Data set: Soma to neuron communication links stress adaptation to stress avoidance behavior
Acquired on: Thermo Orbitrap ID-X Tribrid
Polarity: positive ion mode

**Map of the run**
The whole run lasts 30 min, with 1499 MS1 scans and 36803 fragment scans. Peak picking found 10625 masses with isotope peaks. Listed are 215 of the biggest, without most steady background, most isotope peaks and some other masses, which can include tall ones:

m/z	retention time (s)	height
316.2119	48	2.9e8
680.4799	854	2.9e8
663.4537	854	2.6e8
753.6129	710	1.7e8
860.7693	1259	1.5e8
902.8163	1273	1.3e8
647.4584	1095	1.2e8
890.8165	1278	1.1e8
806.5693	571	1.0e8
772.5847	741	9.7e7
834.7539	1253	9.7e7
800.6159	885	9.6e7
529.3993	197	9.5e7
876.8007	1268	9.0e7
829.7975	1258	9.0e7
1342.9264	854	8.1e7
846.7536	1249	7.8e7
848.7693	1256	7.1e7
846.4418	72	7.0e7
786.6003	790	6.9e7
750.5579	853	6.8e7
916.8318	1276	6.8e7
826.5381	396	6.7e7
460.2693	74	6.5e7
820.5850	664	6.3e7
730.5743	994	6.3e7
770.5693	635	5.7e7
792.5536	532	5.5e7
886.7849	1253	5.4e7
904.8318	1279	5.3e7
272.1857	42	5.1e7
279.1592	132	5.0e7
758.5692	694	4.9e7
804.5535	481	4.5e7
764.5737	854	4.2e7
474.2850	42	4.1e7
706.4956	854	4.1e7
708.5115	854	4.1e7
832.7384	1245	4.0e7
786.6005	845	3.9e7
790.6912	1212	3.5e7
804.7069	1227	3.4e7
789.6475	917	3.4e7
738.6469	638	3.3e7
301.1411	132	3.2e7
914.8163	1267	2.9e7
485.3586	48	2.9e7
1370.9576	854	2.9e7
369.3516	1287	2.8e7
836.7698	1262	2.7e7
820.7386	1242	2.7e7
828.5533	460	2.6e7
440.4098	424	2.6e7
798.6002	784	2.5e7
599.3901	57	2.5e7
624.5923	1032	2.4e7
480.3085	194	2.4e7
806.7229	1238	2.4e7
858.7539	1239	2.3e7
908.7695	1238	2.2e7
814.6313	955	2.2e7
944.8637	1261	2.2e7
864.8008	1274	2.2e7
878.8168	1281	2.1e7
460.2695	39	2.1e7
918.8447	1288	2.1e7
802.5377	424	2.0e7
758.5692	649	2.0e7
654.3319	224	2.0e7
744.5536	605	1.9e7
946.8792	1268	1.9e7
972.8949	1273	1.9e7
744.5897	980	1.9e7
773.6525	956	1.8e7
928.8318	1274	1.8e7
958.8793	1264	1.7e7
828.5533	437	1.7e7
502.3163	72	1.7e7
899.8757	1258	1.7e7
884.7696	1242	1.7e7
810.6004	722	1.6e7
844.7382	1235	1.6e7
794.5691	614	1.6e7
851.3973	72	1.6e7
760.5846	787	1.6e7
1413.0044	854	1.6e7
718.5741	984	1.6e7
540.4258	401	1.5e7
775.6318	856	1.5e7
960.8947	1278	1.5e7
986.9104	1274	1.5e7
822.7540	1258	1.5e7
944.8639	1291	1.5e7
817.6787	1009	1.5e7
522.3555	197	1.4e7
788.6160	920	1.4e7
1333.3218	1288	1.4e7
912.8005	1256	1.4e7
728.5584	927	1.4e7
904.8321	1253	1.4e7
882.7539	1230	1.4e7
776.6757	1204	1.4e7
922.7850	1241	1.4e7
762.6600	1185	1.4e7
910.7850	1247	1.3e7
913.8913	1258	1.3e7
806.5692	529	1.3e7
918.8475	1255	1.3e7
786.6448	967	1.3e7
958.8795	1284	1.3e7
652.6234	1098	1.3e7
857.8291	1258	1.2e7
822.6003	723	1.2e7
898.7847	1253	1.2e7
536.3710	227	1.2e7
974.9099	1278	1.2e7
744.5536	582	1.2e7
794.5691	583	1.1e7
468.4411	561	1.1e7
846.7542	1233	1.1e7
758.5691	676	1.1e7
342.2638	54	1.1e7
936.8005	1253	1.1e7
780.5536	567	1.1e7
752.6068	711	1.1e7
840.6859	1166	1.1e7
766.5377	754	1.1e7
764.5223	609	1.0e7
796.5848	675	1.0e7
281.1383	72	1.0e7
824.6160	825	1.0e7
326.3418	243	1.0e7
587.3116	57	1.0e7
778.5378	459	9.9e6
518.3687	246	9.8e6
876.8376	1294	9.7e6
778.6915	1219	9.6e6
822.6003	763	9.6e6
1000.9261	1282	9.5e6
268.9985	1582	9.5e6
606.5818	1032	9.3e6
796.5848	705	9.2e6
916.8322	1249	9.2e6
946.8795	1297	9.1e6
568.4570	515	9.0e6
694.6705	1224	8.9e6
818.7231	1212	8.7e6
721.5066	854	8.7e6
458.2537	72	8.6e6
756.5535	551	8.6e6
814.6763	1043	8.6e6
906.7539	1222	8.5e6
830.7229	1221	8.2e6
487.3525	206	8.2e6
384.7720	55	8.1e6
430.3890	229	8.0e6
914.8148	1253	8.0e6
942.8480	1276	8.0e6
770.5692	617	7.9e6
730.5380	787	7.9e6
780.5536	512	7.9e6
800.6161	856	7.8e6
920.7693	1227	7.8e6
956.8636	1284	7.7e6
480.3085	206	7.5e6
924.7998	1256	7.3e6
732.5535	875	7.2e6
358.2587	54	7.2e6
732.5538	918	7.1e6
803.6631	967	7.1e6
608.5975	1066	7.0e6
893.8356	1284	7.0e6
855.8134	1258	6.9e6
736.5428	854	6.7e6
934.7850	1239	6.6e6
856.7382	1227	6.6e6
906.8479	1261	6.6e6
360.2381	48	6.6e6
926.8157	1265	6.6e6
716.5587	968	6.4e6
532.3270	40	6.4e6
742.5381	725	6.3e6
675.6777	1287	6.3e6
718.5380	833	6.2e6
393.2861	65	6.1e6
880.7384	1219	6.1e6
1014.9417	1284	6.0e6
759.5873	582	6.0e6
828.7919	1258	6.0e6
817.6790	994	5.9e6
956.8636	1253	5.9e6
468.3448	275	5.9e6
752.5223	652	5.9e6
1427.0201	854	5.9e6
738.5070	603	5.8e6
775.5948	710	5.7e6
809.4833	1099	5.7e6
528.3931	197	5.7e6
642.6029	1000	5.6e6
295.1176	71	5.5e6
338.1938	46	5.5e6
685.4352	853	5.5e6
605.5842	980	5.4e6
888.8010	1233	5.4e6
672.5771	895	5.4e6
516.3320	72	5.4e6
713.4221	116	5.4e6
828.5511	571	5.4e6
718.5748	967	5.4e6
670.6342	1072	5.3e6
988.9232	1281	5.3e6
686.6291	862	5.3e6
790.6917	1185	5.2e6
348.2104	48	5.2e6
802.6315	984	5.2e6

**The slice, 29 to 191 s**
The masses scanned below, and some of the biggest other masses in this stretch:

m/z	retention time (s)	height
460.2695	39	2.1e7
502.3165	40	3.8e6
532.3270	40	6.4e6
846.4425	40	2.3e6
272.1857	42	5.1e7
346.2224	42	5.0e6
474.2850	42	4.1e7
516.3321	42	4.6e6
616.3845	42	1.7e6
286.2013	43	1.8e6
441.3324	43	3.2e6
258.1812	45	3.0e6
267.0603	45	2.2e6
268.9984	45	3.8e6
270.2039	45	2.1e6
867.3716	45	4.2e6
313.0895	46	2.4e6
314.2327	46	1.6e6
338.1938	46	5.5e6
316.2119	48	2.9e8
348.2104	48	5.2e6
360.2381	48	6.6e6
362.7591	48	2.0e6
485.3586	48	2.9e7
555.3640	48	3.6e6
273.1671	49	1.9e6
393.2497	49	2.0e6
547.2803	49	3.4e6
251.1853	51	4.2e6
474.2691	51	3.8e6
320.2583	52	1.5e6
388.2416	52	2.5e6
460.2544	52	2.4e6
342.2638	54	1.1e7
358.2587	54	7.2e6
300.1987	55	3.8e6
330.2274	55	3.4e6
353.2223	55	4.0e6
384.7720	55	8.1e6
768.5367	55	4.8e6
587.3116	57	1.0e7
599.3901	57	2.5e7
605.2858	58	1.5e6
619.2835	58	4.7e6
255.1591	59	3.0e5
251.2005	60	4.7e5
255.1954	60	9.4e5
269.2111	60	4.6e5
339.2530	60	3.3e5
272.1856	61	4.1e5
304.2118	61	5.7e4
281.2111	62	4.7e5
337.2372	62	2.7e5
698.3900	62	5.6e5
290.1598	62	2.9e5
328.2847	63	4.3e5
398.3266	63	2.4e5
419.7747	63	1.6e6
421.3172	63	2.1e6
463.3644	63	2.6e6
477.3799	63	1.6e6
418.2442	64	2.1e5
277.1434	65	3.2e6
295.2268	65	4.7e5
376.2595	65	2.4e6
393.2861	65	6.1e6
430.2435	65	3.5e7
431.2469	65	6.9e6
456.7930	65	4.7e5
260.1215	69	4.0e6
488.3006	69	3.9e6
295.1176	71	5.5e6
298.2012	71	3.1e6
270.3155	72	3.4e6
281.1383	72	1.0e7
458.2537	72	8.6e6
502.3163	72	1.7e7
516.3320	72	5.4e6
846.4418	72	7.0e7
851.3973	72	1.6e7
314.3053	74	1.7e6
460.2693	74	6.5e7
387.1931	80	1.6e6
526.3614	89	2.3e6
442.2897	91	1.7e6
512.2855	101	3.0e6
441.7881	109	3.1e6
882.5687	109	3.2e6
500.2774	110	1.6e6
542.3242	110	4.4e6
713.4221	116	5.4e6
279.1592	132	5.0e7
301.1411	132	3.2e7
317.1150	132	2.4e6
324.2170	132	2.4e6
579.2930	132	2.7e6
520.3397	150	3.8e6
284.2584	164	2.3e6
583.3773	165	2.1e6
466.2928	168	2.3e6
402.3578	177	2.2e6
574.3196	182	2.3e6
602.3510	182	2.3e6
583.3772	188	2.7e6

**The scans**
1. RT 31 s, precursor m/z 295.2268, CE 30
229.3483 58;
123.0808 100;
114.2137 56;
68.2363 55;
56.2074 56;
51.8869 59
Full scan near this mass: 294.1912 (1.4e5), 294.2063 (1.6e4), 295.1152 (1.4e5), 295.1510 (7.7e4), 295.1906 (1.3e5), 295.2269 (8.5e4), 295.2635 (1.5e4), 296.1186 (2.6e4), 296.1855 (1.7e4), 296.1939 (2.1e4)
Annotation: Composition C18H31O3+; not identified further. A better scan would help confirm this. The spectrum may be mixed.

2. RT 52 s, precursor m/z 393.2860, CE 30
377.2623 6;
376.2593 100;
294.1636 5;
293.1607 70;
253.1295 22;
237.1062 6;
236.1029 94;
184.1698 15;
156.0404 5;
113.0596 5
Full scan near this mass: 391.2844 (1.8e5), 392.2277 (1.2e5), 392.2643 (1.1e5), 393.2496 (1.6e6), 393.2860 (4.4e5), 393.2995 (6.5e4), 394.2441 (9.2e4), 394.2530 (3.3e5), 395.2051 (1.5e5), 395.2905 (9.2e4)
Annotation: Tentative composition C21H37N4O3+. (p = 0.55) The spectrum may be mixed.
Annotated peaks: m/z 113.0596 C6H9O2+; m/z 156.0404 C5H6N3O3+; m/z 184.1698 C11H22NO+; m/z 236.1029 C11H14N3O3+; m/z 253.1295 C11H17N4O3+; m/z 293.1607 C14H21N4O3+; m/z 376.2593 C21H34N3O3+ loss of NH3

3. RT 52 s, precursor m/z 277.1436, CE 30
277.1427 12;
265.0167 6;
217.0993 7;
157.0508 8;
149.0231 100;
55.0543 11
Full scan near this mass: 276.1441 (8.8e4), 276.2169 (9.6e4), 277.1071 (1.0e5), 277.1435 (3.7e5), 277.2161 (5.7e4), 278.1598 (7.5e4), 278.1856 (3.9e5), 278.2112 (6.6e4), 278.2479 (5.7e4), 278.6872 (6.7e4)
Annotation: Tentative composition C16H21O4+. (p = 0.89).
Annotated peaks: m/z 55.0543 C4H7+; m/z 149.0231 C8H5O3+; m/z 277.1427 C16H21O4+ (precursor)
Structure candidates, most likely first: 0.05 1-O-butyl 2-O-cyclobutyl benzene-1,2-dicarboxylate, CCCCOC(=O)c1ccccc1C(=O)OC1CCC1 as [M+H]+; 0.05 Mono(2-ethyl-5-hydroxyhexyl)phthalate, CCC(CCC(C)O)COC(=O)c1ccccc1C(=O)O as [M+H-H2O]+; 0.04 2-O-but-2-enyl 1-O-butyl benzene-1,2-dicarboxylate, CC=CCOC(=O)c1ccccc1C(=O)OCCCC as [M+H]+; 0.86 other

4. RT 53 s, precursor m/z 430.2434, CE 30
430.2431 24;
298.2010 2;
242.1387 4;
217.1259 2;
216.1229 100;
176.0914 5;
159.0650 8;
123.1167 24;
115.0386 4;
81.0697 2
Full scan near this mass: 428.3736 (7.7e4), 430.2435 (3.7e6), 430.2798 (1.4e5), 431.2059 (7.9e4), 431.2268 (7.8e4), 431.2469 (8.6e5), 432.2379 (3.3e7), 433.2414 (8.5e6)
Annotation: Composition C21H36NO8+; not identified further. (p = 0.99). Likely class: Carboxylic acids and derivatives.
Annotated peaks: m/z 123.1167 C9H15+; m/z 159.0650 C7H11O4+; m/z 176.0914 C7H14NO4+; m/z 216.1229 C10H18NO4+; m/z 430.2431 C21H36NO8+ (precursor)

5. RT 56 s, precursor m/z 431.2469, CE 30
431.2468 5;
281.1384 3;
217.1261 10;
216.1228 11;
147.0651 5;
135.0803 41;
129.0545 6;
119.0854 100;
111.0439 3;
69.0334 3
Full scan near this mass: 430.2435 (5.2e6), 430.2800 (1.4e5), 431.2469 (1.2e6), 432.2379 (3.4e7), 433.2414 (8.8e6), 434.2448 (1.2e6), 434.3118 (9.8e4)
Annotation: [M+H]+ of C21H35NO8, probably COC(=O)CCC(=O)OCCN1C(C)(C)CC(OC(=O)CCC(=O)OC)CC1(C)C. The selected precursor is its M+1 isotope peak. (p = 0.73)

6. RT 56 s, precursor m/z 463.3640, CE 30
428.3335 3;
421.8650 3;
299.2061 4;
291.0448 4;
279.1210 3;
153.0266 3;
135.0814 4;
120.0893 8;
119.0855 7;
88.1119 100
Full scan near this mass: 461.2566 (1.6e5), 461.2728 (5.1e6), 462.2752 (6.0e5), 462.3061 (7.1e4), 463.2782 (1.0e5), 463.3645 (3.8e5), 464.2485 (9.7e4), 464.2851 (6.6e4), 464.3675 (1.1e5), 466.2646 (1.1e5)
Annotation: Candidate ion formulas, none certain: C26H47N4O3+, score 0.57. If right, neutral C26H46N4O3, [M+H]+. If C26H47N4O3+: assigned ions: 119.0855 C9H11+, 88.1119 C5H14N+.

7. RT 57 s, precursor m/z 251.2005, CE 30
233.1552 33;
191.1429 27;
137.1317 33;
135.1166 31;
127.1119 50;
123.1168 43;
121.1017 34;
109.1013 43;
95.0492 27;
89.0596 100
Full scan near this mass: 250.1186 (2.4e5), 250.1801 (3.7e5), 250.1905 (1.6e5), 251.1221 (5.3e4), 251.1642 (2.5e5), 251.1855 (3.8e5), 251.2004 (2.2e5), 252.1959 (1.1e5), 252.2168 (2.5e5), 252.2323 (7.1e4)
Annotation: Tentative composition C16H27O2+. (p = 0.79) The spectrum may be mixed.
Annotated peaks: m/z 95.0492 C6H7O+; m/z 109.1013 C8H13+; m/z 121.1017 C9H13+; m/z 123.1168 C9H15+; m/z 127.1119 C8H15O+; m/z 135.1166 C10H15+; m/z 137.1317 C10H17+; m/z 191.1429 C13H19O+ loss of C3H8O
Structure candidates for C16H26O2 [M+H]+, most likely first: 0.14 C=CC(C)(CCC=C(C)CCC=C(C)C)OC=O; 0.07 C=C(C)C(=O)OC1(CC)CC2CCC1(C)C2(C)C; 0.79 other

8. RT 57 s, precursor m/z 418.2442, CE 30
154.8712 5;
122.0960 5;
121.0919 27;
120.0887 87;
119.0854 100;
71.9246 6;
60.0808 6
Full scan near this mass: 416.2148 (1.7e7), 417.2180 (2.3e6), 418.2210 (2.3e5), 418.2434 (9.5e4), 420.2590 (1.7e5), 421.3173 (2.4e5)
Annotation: Fragments with one fitting formula: 119.0854 C9H11+, 60.0808 C3H10N+. The spectrum may be mixed.

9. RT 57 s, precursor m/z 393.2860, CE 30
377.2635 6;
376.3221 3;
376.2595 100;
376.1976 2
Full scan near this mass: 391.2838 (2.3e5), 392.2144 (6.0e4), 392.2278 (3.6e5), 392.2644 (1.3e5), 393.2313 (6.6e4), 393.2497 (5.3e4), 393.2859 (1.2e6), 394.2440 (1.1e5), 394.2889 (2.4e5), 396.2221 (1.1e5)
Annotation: Tentative composition C21H37N4O3+. (p = 0.69).
Annotated peaks: m/z 376.2595 C21H34N3O3+ loss of NH3

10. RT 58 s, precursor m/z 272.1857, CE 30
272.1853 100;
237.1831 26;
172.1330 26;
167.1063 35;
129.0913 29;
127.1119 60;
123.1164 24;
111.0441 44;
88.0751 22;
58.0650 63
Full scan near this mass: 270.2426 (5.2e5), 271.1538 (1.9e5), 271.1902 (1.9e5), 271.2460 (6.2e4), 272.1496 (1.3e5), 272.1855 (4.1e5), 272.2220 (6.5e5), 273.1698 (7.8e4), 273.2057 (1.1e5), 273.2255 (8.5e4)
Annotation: Tentative composition C14H26NO4+. (p = 0.89) The spectrum may be mixed.
Annotated peaks: m/z 111.0441 C6H7O2+; m/z 123.1164 C9H15+; m/z 127.1119 C8H15O+; m/z 129.0913 C7H13O2+; m/z 167.1063 C10H15O2+; m/z 172.1330 C9H18NO2+; m/z 272.1853 C14H26NO4+ (precursor)

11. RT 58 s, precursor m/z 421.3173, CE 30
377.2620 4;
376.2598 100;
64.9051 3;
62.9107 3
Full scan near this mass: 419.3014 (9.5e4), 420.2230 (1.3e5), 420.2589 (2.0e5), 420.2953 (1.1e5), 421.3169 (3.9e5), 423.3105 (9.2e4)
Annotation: Tentative composition C23H41N4O3+. (p = 0.52).
Annotated peaks: m/z 376.2598 C21H34N3O3+ loss of C2H7N

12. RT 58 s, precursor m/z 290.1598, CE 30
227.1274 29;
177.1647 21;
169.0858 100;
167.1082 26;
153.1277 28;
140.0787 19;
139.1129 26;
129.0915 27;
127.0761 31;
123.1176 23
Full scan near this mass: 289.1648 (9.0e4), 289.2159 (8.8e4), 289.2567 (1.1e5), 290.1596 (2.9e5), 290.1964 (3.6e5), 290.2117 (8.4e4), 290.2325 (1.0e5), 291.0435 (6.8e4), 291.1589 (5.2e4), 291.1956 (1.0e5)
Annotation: Likely formula C13H20O6 ([M+NH4]+, ion C13H24NO6+). A better scan would help confirm this. (p = 0.79) The spectrum may be mixed.
Annotated peaks: m/z 127.0761 C7H11O2+; m/z 129.0915 C7H13O2+; m/z 153.1277 C10H17O+; m/z 169.0858 C9H13O3+; m/z 227.1274 C12H19O4+ loss of CH5NO2

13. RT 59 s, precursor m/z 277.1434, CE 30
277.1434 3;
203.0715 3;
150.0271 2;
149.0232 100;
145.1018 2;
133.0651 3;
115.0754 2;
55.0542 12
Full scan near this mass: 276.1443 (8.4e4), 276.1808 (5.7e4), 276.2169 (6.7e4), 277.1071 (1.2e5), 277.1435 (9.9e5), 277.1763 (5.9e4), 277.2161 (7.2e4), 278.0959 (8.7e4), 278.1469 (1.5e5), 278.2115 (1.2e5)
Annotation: Likely formula C16H20O4 ([M+H]+, ion C16H21O4+). (p = 0.71). Likely class: Benzene and substituted derivatives.
Annotated peaks: m/z 55.0542 C4H7+; m/z 149.0232 C8H5O3+; m/z 277.1434 C16H21O4+ (precursor)
Structure candidates for C16H20O4 [M+H]+, most likely first: 0.09 Phthalic acid, isobutyl 2-methylallyl ester, C=C(C)COC(=O)c1ccccc1C(=O)OCC(C)C; 0.04 C=C(C)COC(=O)c1ccccc1C(=O)OCCCC (in silico); 0.87 other

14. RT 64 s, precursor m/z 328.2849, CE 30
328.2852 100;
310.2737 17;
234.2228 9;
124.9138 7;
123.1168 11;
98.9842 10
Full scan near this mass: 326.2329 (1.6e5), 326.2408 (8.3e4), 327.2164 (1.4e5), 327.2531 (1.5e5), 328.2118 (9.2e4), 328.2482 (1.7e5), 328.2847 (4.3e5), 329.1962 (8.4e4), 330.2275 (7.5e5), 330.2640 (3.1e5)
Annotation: Composition C19H38NO3+; not identified further. (p = 0.91).
Annotated peaks: m/z 123.1168 C9H15+; m/z 310.2737 C19H36NO2+ loss of H2O; m/z 328.2852 C19H38NO3+ (precursor)

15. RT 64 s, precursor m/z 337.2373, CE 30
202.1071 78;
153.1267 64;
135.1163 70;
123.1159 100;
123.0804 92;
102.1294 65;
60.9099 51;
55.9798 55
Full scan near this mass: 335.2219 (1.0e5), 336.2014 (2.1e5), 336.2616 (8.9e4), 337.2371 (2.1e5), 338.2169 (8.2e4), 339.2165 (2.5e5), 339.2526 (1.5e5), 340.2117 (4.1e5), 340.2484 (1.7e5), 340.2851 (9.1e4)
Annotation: Composition C20H33O4+; not identified further. (p = 0.93).
Annotated peaks: m/z 123.0804 C8H11O+; m/z 123.1159 C9H15+; m/z 135.1163 C10H15+; m/z 153.1267 C10H17O+

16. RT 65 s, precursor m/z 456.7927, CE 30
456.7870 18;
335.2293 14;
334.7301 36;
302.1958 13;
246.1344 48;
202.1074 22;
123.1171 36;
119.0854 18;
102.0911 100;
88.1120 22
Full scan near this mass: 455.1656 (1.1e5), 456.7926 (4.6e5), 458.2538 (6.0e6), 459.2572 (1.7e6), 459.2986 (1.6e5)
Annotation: Fragments with one fitting formula: 123.1171 C9H15+, 119.0854 C9H11+, 102.0911 C5H12NO+, 88.1120 C5H14N+.

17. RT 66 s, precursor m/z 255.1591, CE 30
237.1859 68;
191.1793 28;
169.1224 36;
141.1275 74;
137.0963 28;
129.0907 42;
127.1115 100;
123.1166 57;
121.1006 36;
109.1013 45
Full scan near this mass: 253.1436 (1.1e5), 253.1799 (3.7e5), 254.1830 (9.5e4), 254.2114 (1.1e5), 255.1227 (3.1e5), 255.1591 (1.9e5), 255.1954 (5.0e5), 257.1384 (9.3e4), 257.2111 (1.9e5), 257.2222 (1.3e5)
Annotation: Likely formula C14H22O4 ([M+H]+, ion C14H23O4+). (p = 0.82) The spectrum may be mixed.
Annotated peaks: m/z 109.1013 C8H13+; m/z 121.1006 C9H13+; m/z 123.1166 C9H15+; m/z 127.1115 C8H15O+; m/z 129.0907 C7H13O2+; m/z 137.0963 C9H13O+; m/z 141.1275 C9H17O+; m/z 169.1224 C10H17O2+ loss of C4H6O2

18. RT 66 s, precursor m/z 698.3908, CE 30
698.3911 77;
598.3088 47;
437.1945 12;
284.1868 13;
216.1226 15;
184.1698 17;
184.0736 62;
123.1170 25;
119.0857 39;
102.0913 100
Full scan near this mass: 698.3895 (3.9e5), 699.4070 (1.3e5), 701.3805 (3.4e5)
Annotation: Fragments with one fitting formula: 123.1170 C9H15+, 119.0857 C9H11+, 102.0913 C5H12NO+.

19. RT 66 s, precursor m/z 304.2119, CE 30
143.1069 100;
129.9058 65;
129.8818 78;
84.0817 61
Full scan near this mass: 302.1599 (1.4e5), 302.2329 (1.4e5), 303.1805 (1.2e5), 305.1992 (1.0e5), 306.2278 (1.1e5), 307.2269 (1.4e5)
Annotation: Tentative composition C15H30NO5+.

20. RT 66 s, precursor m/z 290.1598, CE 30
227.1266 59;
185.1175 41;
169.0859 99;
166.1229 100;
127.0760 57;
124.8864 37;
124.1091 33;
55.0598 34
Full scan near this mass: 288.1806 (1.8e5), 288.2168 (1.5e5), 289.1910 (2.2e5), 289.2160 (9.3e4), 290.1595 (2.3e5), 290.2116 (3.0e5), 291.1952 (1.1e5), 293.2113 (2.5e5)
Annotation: Tentative composition C13H24NO6+. (p = 0.56) The spectrum may be mixed.
Annotated peaks: m/z 127.0760 C7H11O2+; m/z 166.1229 C10H16NO+; m/z 169.0859 C9H13O3+; m/z 185.1175 C10H17O3+; m/z 227.1266 C12H19O4+ loss of CH5NO2

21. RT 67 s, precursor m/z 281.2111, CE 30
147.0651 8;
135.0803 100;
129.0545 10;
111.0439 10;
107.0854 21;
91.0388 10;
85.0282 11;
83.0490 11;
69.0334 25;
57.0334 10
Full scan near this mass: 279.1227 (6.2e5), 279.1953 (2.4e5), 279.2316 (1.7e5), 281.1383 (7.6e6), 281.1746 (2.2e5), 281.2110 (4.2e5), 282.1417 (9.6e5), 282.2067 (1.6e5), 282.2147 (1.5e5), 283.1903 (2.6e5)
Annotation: Tentative composition C17H29O3+. (p = 0.74) The spectrum may be mixed.
Annotated peaks: m/z 57.0334 C3H5O+; m/z 69.0334 C4H5O+; m/z 83.0490 C5H7O+; m/z 85.0282 C4H5O2+; m/z 91.0388 C3H7O3+; m/z 107.0854 C8H11+; m/z 111.0439 C6H7O2+; m/z 129.0545 C6H9O3+; m/z 135.0803 C9H11O+
Structure candidates for C17H28O3 [M+H]+, most likely first: 0.12 Dihydropanaxacol, CCCCCCCC(O)C(O)CC#CC#CC(O)CC; 0.88 other

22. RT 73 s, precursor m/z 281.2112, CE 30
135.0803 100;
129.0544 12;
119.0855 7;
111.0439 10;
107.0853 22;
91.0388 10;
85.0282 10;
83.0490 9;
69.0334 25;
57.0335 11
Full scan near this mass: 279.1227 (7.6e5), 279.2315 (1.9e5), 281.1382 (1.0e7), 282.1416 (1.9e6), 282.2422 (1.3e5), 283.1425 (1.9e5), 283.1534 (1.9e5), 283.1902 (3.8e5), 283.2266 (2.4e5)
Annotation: Tentative composition C17H29O3+. (p = 0.74) The spectrum may be mixed.
Annotated peaks: m/z 57.0335 C3H5O+; m/z 69.0334 C4H5O+; m/z 83.0490 C5H7O+; m/z 85.0282 C4H5O2+; m/z 91.0388 C3H7O3+; m/z 107.0853 C8H11+; m/z 111.0439 C6H7O2+; m/z 119.0855 C9H11+; m/z 129.0544 C6H9O3+; m/z 135.0803 C9H11O+
Structure candidates for C17H28O3 [M+H]+, most likely first: 0.12 Dihydropanaxacol, CCCCCCCC(O)C(O)CC#CC#CC(O)CC; 0.88 other

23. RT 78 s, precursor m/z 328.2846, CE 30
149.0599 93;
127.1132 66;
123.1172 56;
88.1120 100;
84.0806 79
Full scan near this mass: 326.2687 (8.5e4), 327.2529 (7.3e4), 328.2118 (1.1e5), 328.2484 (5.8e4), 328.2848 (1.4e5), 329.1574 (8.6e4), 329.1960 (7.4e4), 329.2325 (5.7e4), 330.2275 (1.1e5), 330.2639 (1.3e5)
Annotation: Composition C19H38NO3+; not identified further. (p = 0.97).
Annotated peaks: m/z 84.0806 C5H10N+; m/z 88.1120 C5H14N+; m/z 123.1172 C9H15+
Structure candidates, most likely first: 0.09 CCCC(O)C(C(=O)OCC[N+](C)(CC)CC)C1CCCCC1 as [M]+; 0.09 14-oxo-14-(pentylamino)tetradecanoic acid, CCCCCNC(=O)CCCCCCCCCCCCC(=O)O as [M+H]+; 0.82 other

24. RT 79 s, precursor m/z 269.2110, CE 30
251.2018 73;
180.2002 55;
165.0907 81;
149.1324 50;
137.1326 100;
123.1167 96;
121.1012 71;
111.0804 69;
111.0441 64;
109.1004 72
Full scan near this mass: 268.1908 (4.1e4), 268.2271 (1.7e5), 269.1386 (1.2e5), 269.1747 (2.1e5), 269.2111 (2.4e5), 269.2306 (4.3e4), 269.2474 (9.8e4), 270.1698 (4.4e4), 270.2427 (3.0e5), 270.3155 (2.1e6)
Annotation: Composition C16H29O3+; not identified further. (p = 0.93).
Annotated peaks: m/z 109.1004 C8H13+; m/z 111.0441 C6H7O2+; m/z 111.0804 C7H11O+; m/z 121.1012 C9H13+; m/z 123.1167 C9H15+; m/z 137.1326 C10H17+; m/z 149.1324 C11H17+
Structure candidates for C16H28O3 [M+H]+, most likely first: 0.29 COC(C)(C)CCCC(C)CC=CC(C)=CC(=O)O; 0.71 other

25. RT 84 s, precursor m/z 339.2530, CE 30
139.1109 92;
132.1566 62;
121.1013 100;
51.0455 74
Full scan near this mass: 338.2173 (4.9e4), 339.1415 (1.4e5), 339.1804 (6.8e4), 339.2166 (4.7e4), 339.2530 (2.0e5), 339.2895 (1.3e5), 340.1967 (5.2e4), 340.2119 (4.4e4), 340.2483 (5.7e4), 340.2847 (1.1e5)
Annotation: Composition C20H35O4+; not identified further. (p = 0.96).
Annotated peaks: m/z 121.1013 C9H13+; m/z 139.1109 C9H15O+

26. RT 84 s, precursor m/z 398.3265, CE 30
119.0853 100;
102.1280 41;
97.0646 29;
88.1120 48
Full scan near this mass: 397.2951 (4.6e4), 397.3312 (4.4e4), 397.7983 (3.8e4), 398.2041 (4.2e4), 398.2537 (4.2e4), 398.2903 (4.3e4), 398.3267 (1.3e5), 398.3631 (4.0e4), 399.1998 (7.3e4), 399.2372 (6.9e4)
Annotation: Tentative composition C23H44NO4+. (p = 0.87) The spectrum may be mixed.
Annotated peaks: m/z 88.1120 C5H14N+; m/z 97.0646 C6H9O+; m/z 102.1280 C6H16N+; m/z 119.0853 C9H11+

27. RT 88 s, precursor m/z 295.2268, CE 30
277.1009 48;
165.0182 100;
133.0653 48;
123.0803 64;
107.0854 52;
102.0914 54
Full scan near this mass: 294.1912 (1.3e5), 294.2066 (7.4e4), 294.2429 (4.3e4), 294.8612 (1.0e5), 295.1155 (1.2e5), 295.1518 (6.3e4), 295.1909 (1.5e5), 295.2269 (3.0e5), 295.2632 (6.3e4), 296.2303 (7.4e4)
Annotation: Composition C18H31O3+; not identified further. A better scan would help confirm this. The spectrum may be mixed.

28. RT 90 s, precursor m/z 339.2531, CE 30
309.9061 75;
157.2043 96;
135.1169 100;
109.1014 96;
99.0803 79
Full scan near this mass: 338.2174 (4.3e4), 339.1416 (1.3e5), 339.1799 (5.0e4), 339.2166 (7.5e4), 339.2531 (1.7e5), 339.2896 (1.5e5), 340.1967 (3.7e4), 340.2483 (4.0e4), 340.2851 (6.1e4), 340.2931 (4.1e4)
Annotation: Composition C20H35O4+; not identified further. (p = 0.90).
Annotated peaks: m/z 99.0803 C6H11O+; m/z 109.1014 C8H13+; m/z 135.1169 C10H15+

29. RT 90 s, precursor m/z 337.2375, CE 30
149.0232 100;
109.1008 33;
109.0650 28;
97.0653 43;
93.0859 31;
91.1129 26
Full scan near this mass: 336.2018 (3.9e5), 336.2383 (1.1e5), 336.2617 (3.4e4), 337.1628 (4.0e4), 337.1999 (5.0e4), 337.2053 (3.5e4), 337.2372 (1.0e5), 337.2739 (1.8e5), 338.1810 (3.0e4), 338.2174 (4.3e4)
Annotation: Composition C20H33O4+; not identified further. (p = 0.90).
Annotated peaks: m/z 97.0653 C6H9O+; m/z 109.0650 C7H9O+; m/z 109.1008 C8H13+; m/z 149.0232 C8H5O3+

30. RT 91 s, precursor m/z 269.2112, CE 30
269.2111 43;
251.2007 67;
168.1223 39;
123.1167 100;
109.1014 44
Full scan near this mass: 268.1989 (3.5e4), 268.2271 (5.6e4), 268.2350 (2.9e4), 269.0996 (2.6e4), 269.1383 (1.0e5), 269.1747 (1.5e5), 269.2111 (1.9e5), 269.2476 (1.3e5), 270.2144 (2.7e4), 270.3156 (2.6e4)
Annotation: Composition C16H29O3+; not identified further. (p = 0.97).
Annotated peaks: m/z 109.1014 C8H13+; m/z 123.1167 C9H15+; m/z 251.2007 C16H27O2+ loss of H2O; m/z 269.2111 C16H29O3+ (precursor)

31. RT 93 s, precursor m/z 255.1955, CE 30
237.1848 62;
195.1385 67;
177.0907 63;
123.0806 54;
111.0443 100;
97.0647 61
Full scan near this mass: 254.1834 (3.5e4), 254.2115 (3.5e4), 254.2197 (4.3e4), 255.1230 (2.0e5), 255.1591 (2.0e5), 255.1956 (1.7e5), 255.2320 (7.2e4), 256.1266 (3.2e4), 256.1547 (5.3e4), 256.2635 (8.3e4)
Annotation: Composition C15H27O3+; not identified further. (p = 0.98).
Annotated peaks: m/z 97.0647 C6H9O+; m/z 111.0443 C6H7O2+; m/z 123.0806 C8H11O+; m/z 195.1385 C12H19O2+ loss of C3H8O; m/z 237.1848 C15H25O2+ loss of H2O

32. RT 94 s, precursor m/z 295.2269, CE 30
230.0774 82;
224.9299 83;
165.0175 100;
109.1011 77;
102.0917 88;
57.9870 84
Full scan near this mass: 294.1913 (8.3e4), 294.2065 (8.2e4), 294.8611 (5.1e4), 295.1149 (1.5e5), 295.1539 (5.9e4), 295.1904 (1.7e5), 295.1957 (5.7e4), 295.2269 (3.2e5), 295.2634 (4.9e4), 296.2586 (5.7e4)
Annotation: Composition C18H31O3+; not identified further. A better scan would help confirm this. Some main peaks are unassigned, so the spectrum may be mixed. The spectrum may be mixed.

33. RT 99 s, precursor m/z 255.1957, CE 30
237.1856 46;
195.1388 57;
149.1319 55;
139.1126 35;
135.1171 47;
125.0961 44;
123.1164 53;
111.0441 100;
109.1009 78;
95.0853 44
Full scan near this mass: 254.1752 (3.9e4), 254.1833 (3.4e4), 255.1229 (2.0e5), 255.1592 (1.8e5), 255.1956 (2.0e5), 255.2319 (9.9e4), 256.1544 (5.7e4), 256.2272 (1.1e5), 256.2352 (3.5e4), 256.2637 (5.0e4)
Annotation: Likely formula C15H26O3 ([M+H]+, ion C15H27O3+). (p = 0.74) The spectrum may be mixed.
Annotated peaks: m/z 95.0853 C7H11+; m/z 109.1009 C8H13+; m/z 111.0441 C6H7O2+; m/z 123.1164 C9H15+; m/z 125.0961 C8H13O+; m/z 135.1171 C10H15+; m/z 149.1319 C11H17+
Structure candidates for C15H26O3 [M+H]+, most likely first: 0.32 Oxacyclohexadecane-2,13-dione, O=C1CCCCCCCCCCC(=O)OCCC1; 0.68 other

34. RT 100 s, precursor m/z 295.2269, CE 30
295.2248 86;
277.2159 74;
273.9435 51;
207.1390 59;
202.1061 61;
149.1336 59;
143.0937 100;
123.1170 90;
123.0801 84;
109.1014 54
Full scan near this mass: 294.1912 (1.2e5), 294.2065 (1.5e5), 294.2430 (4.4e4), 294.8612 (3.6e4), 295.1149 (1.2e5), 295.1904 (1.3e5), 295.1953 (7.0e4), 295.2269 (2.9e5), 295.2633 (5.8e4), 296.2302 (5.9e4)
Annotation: Composition C18H31O3+; not identified further. The spectrum may be mixed.

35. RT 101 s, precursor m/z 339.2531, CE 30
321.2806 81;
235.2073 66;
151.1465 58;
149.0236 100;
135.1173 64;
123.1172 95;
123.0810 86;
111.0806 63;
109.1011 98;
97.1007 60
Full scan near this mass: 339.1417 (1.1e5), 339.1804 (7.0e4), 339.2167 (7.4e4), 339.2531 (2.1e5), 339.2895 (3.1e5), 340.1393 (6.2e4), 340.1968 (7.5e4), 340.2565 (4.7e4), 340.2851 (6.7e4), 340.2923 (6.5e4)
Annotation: Likely formula C20H34O4 ([M+H]+, ion C20H35O4+). (p = 0.74) The spectrum may be mixed.
Annotated peaks: m/z 97.1007 C7H13+; m/z 109.1011 C8H13+; m/z 111.0806 C7H11O+; m/z 123.0810 C8H11O+; m/z 123.1172 C9H15+; m/z 135.1173 C10H15+

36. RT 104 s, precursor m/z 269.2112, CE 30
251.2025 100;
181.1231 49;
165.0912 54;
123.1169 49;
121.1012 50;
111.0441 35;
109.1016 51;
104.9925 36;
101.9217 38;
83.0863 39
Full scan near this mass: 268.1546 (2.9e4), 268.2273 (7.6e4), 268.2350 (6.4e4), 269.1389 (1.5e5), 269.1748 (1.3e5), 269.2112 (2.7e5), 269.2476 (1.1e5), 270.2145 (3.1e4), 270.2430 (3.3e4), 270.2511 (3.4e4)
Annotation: Tentative composition C16H29O3+. The spectrum may be mixed.

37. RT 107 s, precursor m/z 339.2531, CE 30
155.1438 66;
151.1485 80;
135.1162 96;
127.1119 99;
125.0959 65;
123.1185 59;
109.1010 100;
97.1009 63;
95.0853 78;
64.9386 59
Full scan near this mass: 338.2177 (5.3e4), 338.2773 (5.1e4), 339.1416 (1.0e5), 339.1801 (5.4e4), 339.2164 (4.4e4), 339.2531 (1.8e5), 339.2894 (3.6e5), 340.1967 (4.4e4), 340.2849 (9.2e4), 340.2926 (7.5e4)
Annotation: Composition C20H35O4+; not identified further. (p = 0.93).
Annotated peaks: m/z 95.0853 C7H11+; m/z 97.1009 C7H13+; m/z 109.1010 C8H13+; m/z 125.0959 C8H13O+; m/z 127.1119 C8H15O+; m/z 135.1162 C10H15+; m/z 151.1485 C11H19+; m/z 155.1438 C10H19O+
Structure candidates for C20H34O4 [M+H]+, most likely first: 0.17 Nuapapuin a methyl ester, COC(=O)C(C)C1CCC(C)(CCC2=C(C)CCCC2(C)C)OO1; 0.83 other

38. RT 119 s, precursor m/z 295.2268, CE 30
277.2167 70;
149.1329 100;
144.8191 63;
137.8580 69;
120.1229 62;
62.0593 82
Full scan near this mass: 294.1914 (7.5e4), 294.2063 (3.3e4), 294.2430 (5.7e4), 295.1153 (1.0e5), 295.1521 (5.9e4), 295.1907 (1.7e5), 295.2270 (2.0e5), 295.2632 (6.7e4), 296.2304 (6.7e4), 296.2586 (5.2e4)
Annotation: Tentative composition C18H31O3+. The spectrum may be mixed.

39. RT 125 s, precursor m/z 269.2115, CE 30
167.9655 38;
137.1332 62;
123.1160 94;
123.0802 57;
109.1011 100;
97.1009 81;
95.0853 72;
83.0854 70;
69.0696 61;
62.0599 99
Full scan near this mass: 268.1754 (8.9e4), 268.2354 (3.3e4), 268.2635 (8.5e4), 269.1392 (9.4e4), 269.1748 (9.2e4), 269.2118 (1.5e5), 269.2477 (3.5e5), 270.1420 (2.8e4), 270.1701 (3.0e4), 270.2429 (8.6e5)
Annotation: Tentative composition C16H29O3+. (p = 0.55) The spectrum may be mixed.
Annotated peaks: m/z 69.0696 C5H9+; m/z 83.0854 C6H11+; m/z 95.0853 C7H11+; m/z 97.1009 C7H13+; m/z 109.1011 C8H13+; m/z 123.0802 C8H11O+; m/z 123.1160 C9H15+; m/z 137.1332 C10H17+

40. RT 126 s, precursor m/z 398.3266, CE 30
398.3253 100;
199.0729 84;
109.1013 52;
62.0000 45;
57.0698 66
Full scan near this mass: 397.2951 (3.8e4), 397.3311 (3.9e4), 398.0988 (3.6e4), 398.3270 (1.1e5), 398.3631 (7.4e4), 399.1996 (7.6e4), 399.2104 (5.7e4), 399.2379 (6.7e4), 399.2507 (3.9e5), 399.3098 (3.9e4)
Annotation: Tentative composition C23H44NO4+. A better scan would help confirm this. (p = 0.85) The spectrum may be mixed.
Annotated peaks: m/z 57.0698 C4H9+; m/z 109.1013 C8H13+; m/z 398.3253 C23H44NO4+ (precursor)

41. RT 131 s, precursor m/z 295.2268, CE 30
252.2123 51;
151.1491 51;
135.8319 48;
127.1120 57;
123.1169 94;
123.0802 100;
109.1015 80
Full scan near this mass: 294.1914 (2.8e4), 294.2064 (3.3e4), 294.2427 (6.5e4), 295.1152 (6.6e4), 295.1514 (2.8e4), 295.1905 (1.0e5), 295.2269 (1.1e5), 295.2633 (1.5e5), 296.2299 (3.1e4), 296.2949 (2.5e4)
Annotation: Tentative composition C18H31O3+. (p = 0.69) The spectrum may be mixed.
Annotated peaks: m/z 109.1015 C8H13+; m/z 123.0802 C8H11O+; m/z 123.1169 C9H15+; m/z 127.1120 C8H15O+

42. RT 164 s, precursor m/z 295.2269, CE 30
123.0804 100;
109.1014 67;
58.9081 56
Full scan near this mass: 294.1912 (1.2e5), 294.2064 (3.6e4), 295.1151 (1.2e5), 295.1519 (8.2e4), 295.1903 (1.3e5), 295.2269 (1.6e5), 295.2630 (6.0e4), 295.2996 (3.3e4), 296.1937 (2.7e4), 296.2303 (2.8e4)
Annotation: Tentative composition C18H31O3+. (p = 0.72) The spectrum may be mixed.
Annotated peaks: m/z 109.1014 C8H13+; m/z 123.0804 C8H11O+
Structure candidates for C18H30O3 [M+H]+, most likely first: 0.18 CCCCC(C)CC1(CC)C=C(CC)C(=CC(=O)OC)O1; 0.03 2-(2-ethoxy-3,5-dimethylphenyl)octane-4,5-diol, CCCC(O)C(O)CC(C)c1cc(C)cc(C)c1OCC; 0.79 other

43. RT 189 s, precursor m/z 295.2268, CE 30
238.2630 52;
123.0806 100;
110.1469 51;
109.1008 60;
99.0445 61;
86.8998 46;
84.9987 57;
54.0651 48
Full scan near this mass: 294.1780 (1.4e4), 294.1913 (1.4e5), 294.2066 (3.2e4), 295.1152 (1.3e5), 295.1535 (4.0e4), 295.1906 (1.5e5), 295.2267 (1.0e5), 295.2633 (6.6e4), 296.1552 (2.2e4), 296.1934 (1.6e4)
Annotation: Tentative composition C18H31O3+. The spectrum may be mixed.

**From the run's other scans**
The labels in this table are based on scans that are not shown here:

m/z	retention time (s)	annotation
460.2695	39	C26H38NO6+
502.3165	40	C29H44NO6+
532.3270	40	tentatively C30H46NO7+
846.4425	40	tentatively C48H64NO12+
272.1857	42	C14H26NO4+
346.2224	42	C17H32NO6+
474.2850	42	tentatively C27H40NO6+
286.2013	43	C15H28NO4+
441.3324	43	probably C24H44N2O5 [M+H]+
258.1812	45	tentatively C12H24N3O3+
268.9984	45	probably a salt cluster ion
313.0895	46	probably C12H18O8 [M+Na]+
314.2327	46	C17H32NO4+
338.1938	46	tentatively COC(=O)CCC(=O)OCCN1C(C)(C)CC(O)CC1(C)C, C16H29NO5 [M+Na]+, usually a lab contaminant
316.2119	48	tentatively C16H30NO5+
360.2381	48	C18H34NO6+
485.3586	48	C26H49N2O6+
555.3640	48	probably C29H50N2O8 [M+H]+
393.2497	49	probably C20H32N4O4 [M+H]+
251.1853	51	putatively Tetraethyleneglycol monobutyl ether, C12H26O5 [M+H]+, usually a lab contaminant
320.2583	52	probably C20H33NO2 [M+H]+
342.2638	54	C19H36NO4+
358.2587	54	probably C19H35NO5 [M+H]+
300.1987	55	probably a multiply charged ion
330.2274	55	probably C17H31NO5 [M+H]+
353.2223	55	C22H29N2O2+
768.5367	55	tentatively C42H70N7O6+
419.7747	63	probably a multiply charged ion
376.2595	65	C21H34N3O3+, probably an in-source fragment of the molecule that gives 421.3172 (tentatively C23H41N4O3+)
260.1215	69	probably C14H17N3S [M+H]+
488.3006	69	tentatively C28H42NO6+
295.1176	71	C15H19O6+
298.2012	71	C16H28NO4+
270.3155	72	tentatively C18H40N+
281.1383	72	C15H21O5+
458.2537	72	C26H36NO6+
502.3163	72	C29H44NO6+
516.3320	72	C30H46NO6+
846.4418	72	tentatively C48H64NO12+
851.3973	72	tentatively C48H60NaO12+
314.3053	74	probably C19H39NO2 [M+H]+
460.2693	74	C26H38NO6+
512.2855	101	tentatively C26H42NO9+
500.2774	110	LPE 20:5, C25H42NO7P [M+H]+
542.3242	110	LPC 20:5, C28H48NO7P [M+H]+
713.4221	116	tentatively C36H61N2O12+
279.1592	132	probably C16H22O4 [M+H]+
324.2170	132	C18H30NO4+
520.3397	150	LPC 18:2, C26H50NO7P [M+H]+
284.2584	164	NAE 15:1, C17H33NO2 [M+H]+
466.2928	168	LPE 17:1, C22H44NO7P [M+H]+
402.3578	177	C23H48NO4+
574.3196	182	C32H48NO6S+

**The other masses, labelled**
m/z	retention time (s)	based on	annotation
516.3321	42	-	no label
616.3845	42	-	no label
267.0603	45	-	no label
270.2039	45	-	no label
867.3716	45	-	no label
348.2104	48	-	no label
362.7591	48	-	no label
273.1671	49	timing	probably [M+Na]+ of the molecule that gives 251.1853 (putatively Tetraethyleneglycol monobutyl ether), usually a lab contaminant
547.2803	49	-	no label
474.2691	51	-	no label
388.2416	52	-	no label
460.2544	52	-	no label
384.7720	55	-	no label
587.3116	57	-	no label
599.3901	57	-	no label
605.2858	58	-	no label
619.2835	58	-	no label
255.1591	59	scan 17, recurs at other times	probably C14H22O4 [M+H]+ (the spectrum may be mixed) (perhaps background, or a peak's tail)
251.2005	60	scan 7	tentatively C16H27O2+ (the spectrum may be mixed)
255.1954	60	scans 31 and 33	probably C15H26O3 [M+H]+ (the spectrum may be mixed)
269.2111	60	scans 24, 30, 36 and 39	C16H29O3+
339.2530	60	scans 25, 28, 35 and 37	probably C20H34O4 [M+H]+ (the spectrum may be mixed)
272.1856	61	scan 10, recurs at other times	tentatively C14H26NO4+ (the spectrum may be mixed) (perhaps background, or a peak's tail)
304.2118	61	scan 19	tentatively C15H30NO5+
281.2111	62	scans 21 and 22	tentatively C17H29O3+ (the spectrum may be mixed)
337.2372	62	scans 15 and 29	C20H33O4+
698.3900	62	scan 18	no label
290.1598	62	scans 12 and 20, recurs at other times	probably C13H20O6 [M+NH4]+ (the spectrum may be mixed) (perhaps background, or a peak's tail)
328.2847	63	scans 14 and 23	C19H38NO3+
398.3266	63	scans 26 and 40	tentatively C23H44NO4+ (the spectrum may be mixed)
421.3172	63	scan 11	tentatively C23H41N4O3+
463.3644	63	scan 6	no label
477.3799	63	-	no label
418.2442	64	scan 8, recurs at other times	no label (perhaps background, or a peak's tail)
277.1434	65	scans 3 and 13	probably C16H20O4 [M+H]+
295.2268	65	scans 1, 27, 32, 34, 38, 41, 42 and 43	probably C18H31O3+ (the spectrum may be mixed)
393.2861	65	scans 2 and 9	tentatively C21H37N4O3+ (the spectrum may be mixed)
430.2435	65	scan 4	C21H36NO8+
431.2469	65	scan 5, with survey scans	probably an isotope peak of 430.2435
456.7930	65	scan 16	no label
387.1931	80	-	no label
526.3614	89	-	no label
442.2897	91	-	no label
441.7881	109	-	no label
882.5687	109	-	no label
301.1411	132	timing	probably [M+Na]+ of the molecule that gives 279.1592 (C16H22O4)
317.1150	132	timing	probably [M+K]+ of the molecule that gives 279.1592 (C16H22O4)
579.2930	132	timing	probably [2M+Na]+ of the molecule that gives 279.1592 (C16H22O4)
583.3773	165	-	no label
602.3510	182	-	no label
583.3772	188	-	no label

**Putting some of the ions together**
- At 51 s, 2 masses probably come from one molecule, putatively Tetraethyleneglycol monobutyl ether (C12H26O5), usually a lab contaminant: 251.1853 [M+H]+ and 273.1671 [M+Na]+.
- At 132 s, 4 masses probably come from one molecule, C16H22O4: 279.1592 [M+H]+, 301.1411 [M+Na]+, 317.1150 [M+K]+ and 579.2930 [2M+Na]+.